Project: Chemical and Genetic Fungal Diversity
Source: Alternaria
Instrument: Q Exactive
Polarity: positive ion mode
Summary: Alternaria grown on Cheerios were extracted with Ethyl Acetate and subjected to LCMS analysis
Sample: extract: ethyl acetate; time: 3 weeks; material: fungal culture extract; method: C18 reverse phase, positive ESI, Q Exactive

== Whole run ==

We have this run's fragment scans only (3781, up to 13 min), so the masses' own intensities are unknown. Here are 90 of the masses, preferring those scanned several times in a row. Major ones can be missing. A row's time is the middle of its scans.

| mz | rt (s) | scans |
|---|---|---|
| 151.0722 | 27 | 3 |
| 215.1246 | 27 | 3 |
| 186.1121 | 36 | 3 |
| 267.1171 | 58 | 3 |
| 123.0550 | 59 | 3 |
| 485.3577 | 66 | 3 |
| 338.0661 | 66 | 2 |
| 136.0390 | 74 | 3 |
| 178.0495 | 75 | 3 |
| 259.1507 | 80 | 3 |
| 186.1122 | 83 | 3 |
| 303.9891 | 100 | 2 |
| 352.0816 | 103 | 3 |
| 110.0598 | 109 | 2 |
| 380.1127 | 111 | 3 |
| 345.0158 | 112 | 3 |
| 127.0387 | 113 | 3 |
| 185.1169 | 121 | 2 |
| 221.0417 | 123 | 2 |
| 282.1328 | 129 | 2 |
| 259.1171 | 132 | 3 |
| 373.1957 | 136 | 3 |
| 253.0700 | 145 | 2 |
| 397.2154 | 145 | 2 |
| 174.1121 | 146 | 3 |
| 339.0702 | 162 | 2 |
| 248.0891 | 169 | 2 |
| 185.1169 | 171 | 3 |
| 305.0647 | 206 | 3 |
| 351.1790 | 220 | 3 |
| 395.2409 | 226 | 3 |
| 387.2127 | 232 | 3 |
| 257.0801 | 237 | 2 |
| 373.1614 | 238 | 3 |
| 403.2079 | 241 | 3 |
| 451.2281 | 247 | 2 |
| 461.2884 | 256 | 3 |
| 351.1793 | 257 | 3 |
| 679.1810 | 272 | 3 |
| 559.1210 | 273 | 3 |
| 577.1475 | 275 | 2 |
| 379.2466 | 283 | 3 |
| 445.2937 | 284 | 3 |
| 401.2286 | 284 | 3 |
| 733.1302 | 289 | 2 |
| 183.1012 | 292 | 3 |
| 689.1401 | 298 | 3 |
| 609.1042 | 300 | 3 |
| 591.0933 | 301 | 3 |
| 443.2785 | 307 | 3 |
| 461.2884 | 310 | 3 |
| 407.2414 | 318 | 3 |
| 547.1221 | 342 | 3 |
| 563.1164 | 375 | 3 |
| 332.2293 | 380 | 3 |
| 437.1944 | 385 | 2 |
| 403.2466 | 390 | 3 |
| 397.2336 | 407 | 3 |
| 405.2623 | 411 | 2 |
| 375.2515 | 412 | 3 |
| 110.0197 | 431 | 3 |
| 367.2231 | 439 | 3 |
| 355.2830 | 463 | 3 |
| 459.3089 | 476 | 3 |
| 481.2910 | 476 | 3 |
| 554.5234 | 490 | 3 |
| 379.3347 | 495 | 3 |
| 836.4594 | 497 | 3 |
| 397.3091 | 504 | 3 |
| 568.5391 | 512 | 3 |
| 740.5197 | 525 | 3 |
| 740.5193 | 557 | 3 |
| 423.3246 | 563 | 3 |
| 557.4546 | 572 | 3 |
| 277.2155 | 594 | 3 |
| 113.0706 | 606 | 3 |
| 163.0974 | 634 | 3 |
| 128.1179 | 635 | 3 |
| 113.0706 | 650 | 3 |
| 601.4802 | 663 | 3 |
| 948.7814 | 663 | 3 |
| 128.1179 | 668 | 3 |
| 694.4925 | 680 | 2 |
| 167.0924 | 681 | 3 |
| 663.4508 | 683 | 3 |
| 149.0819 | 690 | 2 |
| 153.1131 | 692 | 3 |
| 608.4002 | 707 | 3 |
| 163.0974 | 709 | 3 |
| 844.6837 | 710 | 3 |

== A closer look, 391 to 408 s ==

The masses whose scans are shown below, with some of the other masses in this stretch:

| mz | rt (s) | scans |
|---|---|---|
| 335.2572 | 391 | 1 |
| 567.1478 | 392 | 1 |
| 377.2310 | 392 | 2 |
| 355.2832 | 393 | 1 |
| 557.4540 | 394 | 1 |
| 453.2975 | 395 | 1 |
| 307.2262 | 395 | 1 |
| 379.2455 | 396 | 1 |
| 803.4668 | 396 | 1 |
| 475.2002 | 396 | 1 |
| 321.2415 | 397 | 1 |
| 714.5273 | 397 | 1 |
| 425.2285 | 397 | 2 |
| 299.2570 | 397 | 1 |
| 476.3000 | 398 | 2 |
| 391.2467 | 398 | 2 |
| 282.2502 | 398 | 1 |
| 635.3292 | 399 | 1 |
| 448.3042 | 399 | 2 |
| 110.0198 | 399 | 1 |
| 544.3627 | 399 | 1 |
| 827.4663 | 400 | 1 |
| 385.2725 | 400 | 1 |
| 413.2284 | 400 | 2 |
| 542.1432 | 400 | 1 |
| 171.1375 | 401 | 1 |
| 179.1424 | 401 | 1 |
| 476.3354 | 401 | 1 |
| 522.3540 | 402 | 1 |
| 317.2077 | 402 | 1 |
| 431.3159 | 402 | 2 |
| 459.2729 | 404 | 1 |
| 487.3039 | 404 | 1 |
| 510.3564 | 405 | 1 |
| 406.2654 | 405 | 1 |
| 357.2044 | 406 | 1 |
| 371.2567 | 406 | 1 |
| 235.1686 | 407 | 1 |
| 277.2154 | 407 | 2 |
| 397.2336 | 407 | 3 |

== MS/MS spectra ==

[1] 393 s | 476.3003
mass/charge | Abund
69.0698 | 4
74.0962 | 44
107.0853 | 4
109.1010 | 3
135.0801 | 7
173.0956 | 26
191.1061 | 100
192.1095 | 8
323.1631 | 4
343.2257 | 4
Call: Ion formula C27H42NO6+; adduct and structure open. Estimated probability 1.00. Likely class: Benzene and substituted derivatives.
Assigned peaks:
  135.0801: C9H11O+
  173.0956: C12H13O+
  191.1061: C12H15O2+

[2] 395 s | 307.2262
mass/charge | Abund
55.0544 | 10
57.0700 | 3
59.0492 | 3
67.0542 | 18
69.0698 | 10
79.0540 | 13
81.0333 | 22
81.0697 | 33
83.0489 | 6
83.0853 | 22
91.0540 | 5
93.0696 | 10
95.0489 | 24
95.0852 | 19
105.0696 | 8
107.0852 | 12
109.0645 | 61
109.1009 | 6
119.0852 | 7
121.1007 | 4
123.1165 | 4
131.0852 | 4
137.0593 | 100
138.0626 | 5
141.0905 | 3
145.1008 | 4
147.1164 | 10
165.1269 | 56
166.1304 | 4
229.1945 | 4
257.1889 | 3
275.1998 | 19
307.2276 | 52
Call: Ion formula C19H31O3+; adduct and structure open. Estimated probability 1.00.
Assigned peaks:
  55.0544: C4H7+
  67.0542: C5H7+
  69.0698: C5H9+
  79.0540: C6H7+
  81.0333: C5H5O+
  81.0697: C6H9+
  83.0489: C5H7O+
  83.0853: C6H11+
  91.0540: C7H7+
  93.0696: C7H9+
  95.0489: C6H7O+
  95.0852: C7H11+
  105.0696: C8H9+
  107.0852: C8H11+
  109.0645: C7H9O+
  109.1009: C8H13+
  119.0852: C9H11+
  137.0593: C8H9O2+
  147.1164: C11H15+
  165.1269: C11H17O+
  229.1945: C17H25+ loss of C2H6O3
  275.1998: C18H27O2+ loss of CH4O
  307.2276: C19H31O3+ precursor

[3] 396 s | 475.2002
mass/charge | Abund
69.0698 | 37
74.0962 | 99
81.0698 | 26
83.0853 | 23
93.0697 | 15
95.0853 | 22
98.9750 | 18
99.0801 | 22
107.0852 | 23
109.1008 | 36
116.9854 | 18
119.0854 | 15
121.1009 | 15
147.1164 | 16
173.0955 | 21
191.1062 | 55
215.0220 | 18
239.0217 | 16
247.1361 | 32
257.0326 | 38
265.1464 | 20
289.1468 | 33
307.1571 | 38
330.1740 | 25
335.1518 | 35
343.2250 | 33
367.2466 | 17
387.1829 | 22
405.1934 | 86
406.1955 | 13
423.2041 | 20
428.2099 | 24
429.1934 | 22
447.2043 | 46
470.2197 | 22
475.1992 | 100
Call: Losses from the precursor: CO to 447.2043. Small ions: 147.1164 C11H15+, 119.0854 C9H11+, 109.1008 C8H13+, 107.0852 C8H11+, 99.0801 C6H11O+, 95.0853 C7H11+, 93.0697 C7H9+, 83.0853 C6H11+, 81.0698 C6H9+, 74.0962 C4H12N+, 69.0698 C5H9+. Candidate ion formulas, none certain: C23H31N4O5S+ 0.29.

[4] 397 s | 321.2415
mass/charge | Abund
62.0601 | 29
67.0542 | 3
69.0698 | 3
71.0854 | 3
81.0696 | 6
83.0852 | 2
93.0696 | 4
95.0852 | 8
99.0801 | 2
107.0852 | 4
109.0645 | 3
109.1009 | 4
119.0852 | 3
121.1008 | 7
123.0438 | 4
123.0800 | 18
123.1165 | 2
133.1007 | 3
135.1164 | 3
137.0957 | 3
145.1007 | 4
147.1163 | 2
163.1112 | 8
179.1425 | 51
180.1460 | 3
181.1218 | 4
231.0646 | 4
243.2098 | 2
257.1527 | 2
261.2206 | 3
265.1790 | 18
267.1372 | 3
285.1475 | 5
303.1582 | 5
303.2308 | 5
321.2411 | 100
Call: A weak lead: FA 20:4;O, C20H32O3, [M+H]+. Estimated probability 0.51.
Assigned peaks:
  67.0542: C5H7+
  69.0698: C5H9+
  71.0854: C5H11+
  81.0696: C6H9+
  83.0852: C6H11+
  93.0696: C7H9+
  95.0852: C7H11+
  99.0801: C6H11O+
  107.0852: C8H11+
  109.0645: C7H9O+
  109.1009: C8H13+
  119.0852: C9H11+
  123.0438: C7H7O2+
  123.0800: C8H11O+
  123.1165: C9H15+
  133.1007: C10H13+
  135.1164: C10H15+
  137.0957: C9H13O+
  145.1007: C11H13+
  147.1163: C11H15+
  163.1112: C11H15O+
  179.1425: C12H19O+
  181.1218: C11H17O2+
  243.2098: C18H27+ loss of C2H6O3
  261.2206: C18H29O+ loss of C2H4O2
  265.1790: C16H25O3+ loss of C4H8
  303.2308: C20H31O2+ loss of H2O
  321.2411: C20H33O3+ precursor

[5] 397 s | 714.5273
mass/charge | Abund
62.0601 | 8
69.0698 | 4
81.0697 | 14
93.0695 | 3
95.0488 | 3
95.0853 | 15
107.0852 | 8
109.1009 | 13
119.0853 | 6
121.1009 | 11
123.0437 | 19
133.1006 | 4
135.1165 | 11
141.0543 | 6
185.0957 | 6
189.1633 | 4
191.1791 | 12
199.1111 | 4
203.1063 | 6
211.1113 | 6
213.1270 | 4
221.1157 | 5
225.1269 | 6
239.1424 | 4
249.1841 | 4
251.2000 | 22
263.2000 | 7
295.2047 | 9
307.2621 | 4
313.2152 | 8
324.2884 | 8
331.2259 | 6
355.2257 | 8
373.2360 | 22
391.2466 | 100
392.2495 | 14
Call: Candidate ion formulas, none certain: C43H72NO7+ 0.64. The first would be C43H71NO7 as [M+H]+. Assuming C43H72NO7+: assigned product ions: 391.2466 C23H35O5+, 373.2360 C23H33O4+, 355.2257 C23H31O3+, 331.2259 C21H31O3+, 324.2884 C20H38NO2+, 313.2152 C21H29O2+, 307.2621 C20H35O2+, 295.2047 C21H27O+, 263.2000 C17H27O2+, 251.2000 C16H27O2+, 239.1424 C17H19O+, 225.1269 C16H17O+, 221.1157 C13H17O3+, 213.1270 C15H17O+, 211.1113 C15H15O+, 203.1063 C13H15O2+, 199.1111 C14H15O+, 191.1791 C14H23+, 189.1633 C14H21+, 185.0957 C13H13O+, 141.0543 C7H9O3+, 135.1165 C10H15+, 123.0437 C7H7O2+, 119.0853 C9H11+, 109.1009 C8H13+, 107.0852 C8H11+, 95.0853 C7H11+, 81.0697 C6H9+, 62.0601 C2H8NO+.

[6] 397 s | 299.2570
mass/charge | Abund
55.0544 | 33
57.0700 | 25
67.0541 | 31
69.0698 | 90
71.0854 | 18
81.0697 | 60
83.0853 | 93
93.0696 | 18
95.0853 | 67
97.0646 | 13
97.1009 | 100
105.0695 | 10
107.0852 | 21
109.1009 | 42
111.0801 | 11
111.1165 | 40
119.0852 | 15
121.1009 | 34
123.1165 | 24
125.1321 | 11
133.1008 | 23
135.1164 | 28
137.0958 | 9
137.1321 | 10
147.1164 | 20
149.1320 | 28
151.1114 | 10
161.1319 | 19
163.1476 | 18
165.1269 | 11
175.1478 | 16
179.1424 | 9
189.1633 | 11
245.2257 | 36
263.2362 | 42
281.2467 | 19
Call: Ion formula C18H35O3+; adduct and structure open. Estimated probability 1.00.
Assigned peaks:
  55.0544: C4H7+
  57.0700: C4H9+
  67.0541: C5H7+
  69.0698: C5H9+
  71.0854: C5H11+
  81.0697: C6H9+
  83.0853: C6H11+
  93.0696: C7H9+
  95.0853: C7H11+
  97.0646: C6H9O+
  97.1009: C7H13+
  105.0695: C8H9+
  107.0852: C8H11+
  109.1009: C8H13+
  111.0801: C7H11O+
  111.1165: C8H15+
  119.0852: C9H11+
  123.1165: C9H15+
  125.1321: C9H17+
  133.1008: C10H13+
  135.1164: C10H15+
  137.0958: C9H13O+
  137.1321: C10H17+
  147.1164: C11H15+
  149.1320: C11H17+
  151.1114: C10H15O+
  161.1319: C12H17+
  163.1476: C12H19+
  245.2257: C18H29+ loss of 3 H2O
  263.2362: C18H31O+ loss of 2 H2O
  281.2467: C18H33O2+ loss of H2O

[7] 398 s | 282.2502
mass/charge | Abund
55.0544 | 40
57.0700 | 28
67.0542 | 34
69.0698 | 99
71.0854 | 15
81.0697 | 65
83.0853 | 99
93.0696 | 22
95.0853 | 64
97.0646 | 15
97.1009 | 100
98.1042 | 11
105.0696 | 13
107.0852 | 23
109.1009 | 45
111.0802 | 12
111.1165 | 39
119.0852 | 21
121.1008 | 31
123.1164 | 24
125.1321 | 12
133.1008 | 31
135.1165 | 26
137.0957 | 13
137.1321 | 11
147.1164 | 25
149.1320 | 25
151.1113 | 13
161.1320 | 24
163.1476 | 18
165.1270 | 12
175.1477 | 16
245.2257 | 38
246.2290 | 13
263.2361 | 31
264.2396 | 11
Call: Tentative composition C18H33O2+. What was isolated is the M+1 isotope of that ion. Estimated probability 0.84.

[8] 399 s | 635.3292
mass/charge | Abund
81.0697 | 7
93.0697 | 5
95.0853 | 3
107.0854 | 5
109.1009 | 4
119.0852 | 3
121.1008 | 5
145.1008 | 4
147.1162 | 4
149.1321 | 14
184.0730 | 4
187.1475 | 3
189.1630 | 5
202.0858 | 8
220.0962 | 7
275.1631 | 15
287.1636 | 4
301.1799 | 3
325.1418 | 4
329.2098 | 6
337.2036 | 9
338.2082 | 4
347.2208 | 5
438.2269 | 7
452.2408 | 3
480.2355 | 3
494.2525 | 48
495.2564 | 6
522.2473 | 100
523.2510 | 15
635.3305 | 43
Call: Small ions: 149.1321 C11H17+, 81.0697 C6H9+.

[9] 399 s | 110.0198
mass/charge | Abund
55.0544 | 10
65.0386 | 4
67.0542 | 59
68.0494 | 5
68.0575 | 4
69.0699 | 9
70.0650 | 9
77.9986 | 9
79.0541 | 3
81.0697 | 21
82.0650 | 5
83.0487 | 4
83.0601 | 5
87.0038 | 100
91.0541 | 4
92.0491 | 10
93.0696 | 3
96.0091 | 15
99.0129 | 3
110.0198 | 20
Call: No confident match or formula.

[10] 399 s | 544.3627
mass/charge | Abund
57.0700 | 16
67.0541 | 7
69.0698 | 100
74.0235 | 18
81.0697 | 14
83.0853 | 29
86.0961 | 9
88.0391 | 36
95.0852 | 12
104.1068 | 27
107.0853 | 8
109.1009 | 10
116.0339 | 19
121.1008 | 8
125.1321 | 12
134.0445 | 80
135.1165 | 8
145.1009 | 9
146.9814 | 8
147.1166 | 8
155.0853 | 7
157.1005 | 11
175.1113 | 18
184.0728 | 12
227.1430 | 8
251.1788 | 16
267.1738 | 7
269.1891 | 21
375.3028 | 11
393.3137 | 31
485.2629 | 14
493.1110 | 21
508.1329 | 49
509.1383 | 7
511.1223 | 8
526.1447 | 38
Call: Small ions: 157.1005 C12H13+, 155.0853 C12H11+, 147.1166 C11H15+, 145.1009 C11H13+, 135.1165 C10H15+, 125.1321 C9H17+, 116.0339 C4H6NO3+, 109.1009 C8H13+, 107.0853 C8H11+, 104.1068 C5H14NO+, 95.0852 C7H11+, 88.0391 C3H6NO2+, 86.0961 C5H12N+, 83.0853 C6H11+, 81.0697 C6H9+, 74.0235 C2H4NO2+, 69.0698 C5H9+, 67.0541 C5H7+, 57.0700 C4H9+. Possible markers: 104.1068 (choline).

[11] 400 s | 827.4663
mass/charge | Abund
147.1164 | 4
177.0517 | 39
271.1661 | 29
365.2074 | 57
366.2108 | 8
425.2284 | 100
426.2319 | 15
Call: Ion formula C48H68NaO10+; adduct and structure open. Estimated probability 0.95.
Assigned peaks:
  177.0517: C8H10NaO3+
  271.1661: C16H24NaO2+
  365.2074: C22H30NaO3+
  425.2284: C24H34NaO5+

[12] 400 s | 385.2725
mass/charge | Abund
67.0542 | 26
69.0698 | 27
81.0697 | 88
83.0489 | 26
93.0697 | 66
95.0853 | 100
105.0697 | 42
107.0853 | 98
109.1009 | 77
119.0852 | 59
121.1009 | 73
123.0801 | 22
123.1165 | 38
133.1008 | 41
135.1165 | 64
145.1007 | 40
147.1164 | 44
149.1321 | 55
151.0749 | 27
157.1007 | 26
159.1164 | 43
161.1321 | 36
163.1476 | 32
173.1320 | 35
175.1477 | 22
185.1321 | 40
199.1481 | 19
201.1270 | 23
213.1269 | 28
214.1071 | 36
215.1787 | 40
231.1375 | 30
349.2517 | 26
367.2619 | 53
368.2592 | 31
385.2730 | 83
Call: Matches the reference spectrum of terpestacin. Formula C25H38O4, ion [M+H-H2O]+, structure CC1=CCC2(C)C(=O)C(O)=C(C(C)CO)C2CC=C(C)C(O)CCC(C)=CCC1. Belongs to Organic oxygen compounds > Organooxygen compounds.
Assigned peaks:
  81.0697: C6H9+
  93.0697: C7H9+
  95.0853: C7H11+
  105.0697: C8H9+
  107.0853: C8H11+
  109.1009: C8H13+
  119.0852: C9H11+
  123.1165: C9H15+
  133.1008: C10H13+
  135.1165: C10H15+
  145.1007: C11H13+
  147.1164: C11H15+
  149.1321: C11H17+
  151.0749: C9H11O2+
  157.1007: C12H13+
  159.1164: C12H15+
  161.1321: C12H17+
  163.1476: C12H19+
  173.1320: C13H17+
  185.1321: C14H17+
  213.1269: C15H17O+
  215.1787: C16H23+
  231.1375: C15H19O2+
  349.2517: C25H33O+ loss of 2 H2O
  367.2619: C25H35O2+ loss of H2O
  385.2730: C25H37O3+ precursor

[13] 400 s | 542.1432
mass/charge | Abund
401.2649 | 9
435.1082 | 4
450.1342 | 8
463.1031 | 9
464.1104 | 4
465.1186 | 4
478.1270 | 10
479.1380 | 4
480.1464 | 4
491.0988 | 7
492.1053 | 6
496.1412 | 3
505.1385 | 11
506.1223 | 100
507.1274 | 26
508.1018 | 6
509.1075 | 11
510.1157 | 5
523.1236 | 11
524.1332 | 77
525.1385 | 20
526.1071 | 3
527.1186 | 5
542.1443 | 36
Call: Ion C30H24NO9+, likely [M+H]+ of C30H23NO9; structure open. Estimated probability 0.92.
Ranked candidates for C30H23NO9 [M+H]+:
  CC=CC=Cc1cc2cc3c(c(O)c2c(=O)[nH]1)C1(CC3)C(=O)c2c(O)c3c(c(O)c2C1O)C(=O)C=C(OC)C3=O: 22%
  COC1=C(C(=O)O)C(C)C2(O)C3Nc4c(cc(O)c5c4C(=O)c4c(O)ccc(O)c4C5=O)C2C1c1ccccc13: 6%
  none of these: 72%
Assigned peaks:
  464.1104: C28H18NO6+ loss of C2H6O3
  478.1270: C29H20NO6+ loss of CH2O2 + H2O
  492.1053: C29H18NO7+
  506.1223: C30H20NO7+ loss of 2 H2O
  508.1018: C29H18NO8+
  509.1075: C29H19NO8+•
  510.1157: C29H20NO8+ loss of CH4O
  523.1236: C30H21NO8+•
  524.1332: C30H22NO8+ loss of H2O
  542.1443: C30H24NO9+ precursor

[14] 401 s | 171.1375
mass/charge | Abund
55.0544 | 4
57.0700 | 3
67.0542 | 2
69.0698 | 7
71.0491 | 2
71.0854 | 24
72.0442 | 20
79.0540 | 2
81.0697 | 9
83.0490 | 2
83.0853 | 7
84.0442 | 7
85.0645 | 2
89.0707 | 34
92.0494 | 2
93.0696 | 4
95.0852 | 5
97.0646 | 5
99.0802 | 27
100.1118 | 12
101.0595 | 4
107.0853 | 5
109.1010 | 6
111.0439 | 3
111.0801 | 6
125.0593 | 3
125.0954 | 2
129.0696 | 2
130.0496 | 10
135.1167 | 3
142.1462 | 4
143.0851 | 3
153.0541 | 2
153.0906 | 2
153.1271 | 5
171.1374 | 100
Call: Ion C10H19O2+, likely [M+H]+ of C10H18O2; structure open. Estimated probability 0.97.
Ranked candidates for C10H18O2 [M+H]+:
  3-methylnonane-2,4-dione, CCCCCC(=O)C(C)C(C)=O: 12%
  none of these: 88%
Assigned peaks:
  55.0544: C4H7+
  57.0700: C4H9+
  67.0542: C5H7+
  69.0698: C5H9+
  71.0491: C4H7O+
  71.0854: C5H11+
  79.0540: C6H7+
  81.0697: C6H9+ loss of C4H10O2
  83.0490: C5H7O+ loss of C5H12O
  83.0853: C6H11+ loss of C4H8O2
  85.0645: C5H9O+ loss of C5H10O
  93.0696: C7H9+
  95.0852: C7H11+ loss of C3H8O2
  97.0646: C6H9O+ loss of C4H10O
  99.0802: C6H11O+ loss of C4H8O
  101.0595: C5H9O2+ loss of C5H10
  107.0853: C8H11+
  109.1010: C8H13+ loss of C2H6O2
  111.0801: C7H11O+ loss of C3H8O
  125.0954: C8H13O+ loss of C2H6O
  135.1167: C10H15+ loss of 2 H2O
  153.1271: C10H17O+ loss of H2O
  171.1374: C10H19O2+ precursor

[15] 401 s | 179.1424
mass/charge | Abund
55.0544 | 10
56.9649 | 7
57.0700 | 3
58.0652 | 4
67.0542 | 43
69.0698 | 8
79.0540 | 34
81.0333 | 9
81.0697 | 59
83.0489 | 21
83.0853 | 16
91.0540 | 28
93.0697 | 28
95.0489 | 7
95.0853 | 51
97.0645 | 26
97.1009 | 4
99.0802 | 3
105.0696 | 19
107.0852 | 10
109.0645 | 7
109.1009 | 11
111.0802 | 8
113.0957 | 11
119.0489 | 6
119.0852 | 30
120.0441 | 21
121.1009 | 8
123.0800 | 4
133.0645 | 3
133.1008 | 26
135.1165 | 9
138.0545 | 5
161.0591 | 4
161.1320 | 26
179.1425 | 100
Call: Ion formula C12H19O+; adduct and structure open. Estimated probability 0.99.
Assigned peaks:
  55.0544: C4H7+
  57.0700: C4H9+
  67.0542: C5H7+
  69.0698: C5H9+
  79.0540: C6H7+
  81.0333: C5H5O+ loss of C7H14
  81.0697: C6H9+ loss of C6H10O
  83.0489: C5H7O+ loss of C7H12
  83.0853: C6H11+ loss of C6H8O
  91.0540: C7H7+ loss of C5H12O
  93.0697: C7H9+ loss of C5H10O
  95.0489: C6H7O+ loss of C6H12
  95.0853: C7H11+ loss of C5H8O
  97.0645: C6H9O+ loss of C6H10
  97.1009: C7H13+ loss of C5H6O
  99.0802: C6H11O+ loss of C6H8
  105.0696: C8H9+ loss of C4H10O
  107.0852: C8H11+ loss of C4H8O
  109.0645: C7H9O+ loss of C5H10
  109.1009: C8H13+ loss of C4H6O
  111.0802: C7H11O+ loss of C5H8
  113.0957: C7H13O+ loss of C5H6
  119.0852: C9H11+ loss of C3H8O
  123.0800: C8H11O+ loss of C4H8
  133.1008: C10H13+ loss of C2H6O
  135.1165: C10H15+ loss of C2H4O
  161.1320: C12H17+ loss of H2O
  179.1425: C12H19O+ precursor

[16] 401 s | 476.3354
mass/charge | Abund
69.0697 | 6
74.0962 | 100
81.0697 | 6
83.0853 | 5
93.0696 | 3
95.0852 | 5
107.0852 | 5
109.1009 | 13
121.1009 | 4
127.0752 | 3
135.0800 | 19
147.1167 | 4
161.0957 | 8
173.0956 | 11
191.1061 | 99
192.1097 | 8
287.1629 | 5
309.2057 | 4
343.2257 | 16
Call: Tentative composition C28H46NO5+. Estimated probability 0.79.
Assigned peaks:
  69.0697: C5H9+
  74.0962: C4H12N+
  81.0697: C6H9+
  83.0853: C6H11+
  95.0852: C7H11+
  107.0852: C8H11+
  109.1009: C8H13+
  135.0800: C9H11O+
  147.1167: C11H15+
  161.0957: C11H13O+
  173.0956: C12H13O+
  191.1061: C12H15O2+
  287.1629: C18H23O3+
  343.2257: C22H31O3+

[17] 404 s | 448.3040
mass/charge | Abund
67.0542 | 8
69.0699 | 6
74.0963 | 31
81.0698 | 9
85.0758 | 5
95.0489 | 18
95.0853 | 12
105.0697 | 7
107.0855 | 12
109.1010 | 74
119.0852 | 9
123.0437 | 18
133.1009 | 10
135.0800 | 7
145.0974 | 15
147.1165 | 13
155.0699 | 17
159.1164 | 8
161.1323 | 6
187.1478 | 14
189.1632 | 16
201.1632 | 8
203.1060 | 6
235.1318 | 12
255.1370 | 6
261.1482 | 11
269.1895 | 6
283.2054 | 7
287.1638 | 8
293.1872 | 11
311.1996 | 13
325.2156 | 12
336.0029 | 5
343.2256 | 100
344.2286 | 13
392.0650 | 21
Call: Ion formula C26H42NO5+; adduct and structure open. Estimated probability 0.99. Likely class: Prenol lipids.
Assigned peaks:
  67.0542: C5H7+
  69.0699: C5H9+
  81.0698: C6H9+
  95.0489: C6H7O+
  95.0853: C7H11+
  105.0697: C8H9+
  107.0855: C8H11+
  109.1010: C8H13+
  119.0852: C9H11+
  123.0437: C7H7O2+
  133.1009: C10H13+
  135.0800: C9H11O+
  147.1165: C11H15+
  155.0699: C8H11O3+
  159.1164: C12H15+
  161.1323: C12H17+
  187.1478: C14H19+
  189.1632: C14H21+
  201.1632: C15H21+
  203.1060: C13H15O2+
  235.1318: C14H19O3+
  261.1482: C16H21O3+
  269.1895: C19H25O+
  283.2054: C20H27O+
  287.1638: C18H23O3+
  343.2256: C22H31O3+

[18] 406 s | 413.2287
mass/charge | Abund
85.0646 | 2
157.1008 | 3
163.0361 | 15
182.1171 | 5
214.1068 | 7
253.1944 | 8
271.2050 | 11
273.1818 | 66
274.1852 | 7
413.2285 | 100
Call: Ion C23H34NaO5+, likely [M+Na]+ of C23H34O5; structure open. Estimated probability 0.93.
Ranked candidates for C23H34O5 [M+Na]+:
  Tricycloalternarene D, CC(=O)COC(C)CCCC(C)C1=CCC2(C)OC3=C(CC12)C(=O)C(O)CC3: 42%
  CC(=O)OCC(C)CCCC(C)C1=CCC2(C)OC3=C(CC12)C(=O)C(O)CC3: 10%
  none of these: 48%
Assigned peaks:
  157.1008: C12H13+
  163.0361: C7H8NaO3+
  253.1944: C19H25+
  271.2050: C19H27O+
  273.1818: C16H26NaO2+
  413.2285: C23H34NaO5+ precursor

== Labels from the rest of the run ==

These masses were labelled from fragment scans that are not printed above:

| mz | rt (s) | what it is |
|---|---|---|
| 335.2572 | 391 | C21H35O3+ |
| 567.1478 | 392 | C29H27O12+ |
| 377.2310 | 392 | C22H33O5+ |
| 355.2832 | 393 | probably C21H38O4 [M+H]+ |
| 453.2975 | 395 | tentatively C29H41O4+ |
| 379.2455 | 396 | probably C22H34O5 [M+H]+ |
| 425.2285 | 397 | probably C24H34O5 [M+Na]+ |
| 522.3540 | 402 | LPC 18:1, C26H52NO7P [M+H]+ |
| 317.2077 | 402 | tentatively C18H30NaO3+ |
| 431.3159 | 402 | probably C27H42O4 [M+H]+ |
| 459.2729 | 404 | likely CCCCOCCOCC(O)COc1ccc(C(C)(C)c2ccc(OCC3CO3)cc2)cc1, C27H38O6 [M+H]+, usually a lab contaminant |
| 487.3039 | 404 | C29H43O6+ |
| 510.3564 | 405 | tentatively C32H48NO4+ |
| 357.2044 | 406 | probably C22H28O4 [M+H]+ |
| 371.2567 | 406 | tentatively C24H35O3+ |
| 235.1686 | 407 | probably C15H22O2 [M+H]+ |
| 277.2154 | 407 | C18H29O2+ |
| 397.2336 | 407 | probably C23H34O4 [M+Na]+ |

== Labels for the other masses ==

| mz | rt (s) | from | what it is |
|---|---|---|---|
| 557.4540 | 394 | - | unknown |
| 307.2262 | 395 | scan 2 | C19H31O3+ |
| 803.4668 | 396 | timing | probably [2M+Na]+ of the molecule that gives 413.2284 (C23H34O5) |
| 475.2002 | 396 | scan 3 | unknown |
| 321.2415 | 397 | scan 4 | tentatively FA 20:4;O, C20H32O3 [M+H]+ |
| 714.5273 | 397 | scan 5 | unknown |
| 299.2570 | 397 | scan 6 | C18H35O3+ |
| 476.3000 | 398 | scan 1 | C27H42NO6+ |
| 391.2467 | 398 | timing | probably [M+H]+ of the molecule that gives 413.2284 (C23H34O5) |
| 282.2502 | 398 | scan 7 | perhaps an isotope peak of C18H33O2+ |
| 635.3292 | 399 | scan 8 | unknown |
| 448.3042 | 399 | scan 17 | C26H42NO5+ |
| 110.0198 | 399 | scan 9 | unknown |
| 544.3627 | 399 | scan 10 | unknown |
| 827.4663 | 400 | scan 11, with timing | probably [2M+Na]+ of the molecule that gives 425.2285 (C24H34O5) |
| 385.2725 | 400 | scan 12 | putatively terpestacin, C25H38O4 [M+H-H2O]+ |
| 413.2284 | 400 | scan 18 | probably C23H34O5 [M+Na]+ |
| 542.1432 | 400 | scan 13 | probably C30H23NO9 [M+H]+ |
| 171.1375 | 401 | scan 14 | probably C10H18O2 [M+H]+ |
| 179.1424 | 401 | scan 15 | C12H19O+ |
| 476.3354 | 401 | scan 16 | tentatively C28H46NO5+ |
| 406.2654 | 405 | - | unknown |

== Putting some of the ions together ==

- At 397 s, 2 masses probably come from one molecule, C24H34O5: 425.2285 [M+Na]+ and 827.4663 [2M+Na]+.
- At 400 s, 3 masses probably come from one molecule, C23H34O5: 413.2284 [M+Na]+, 391.2467 [M+H]+ and 803.4668 [2M+Na]+.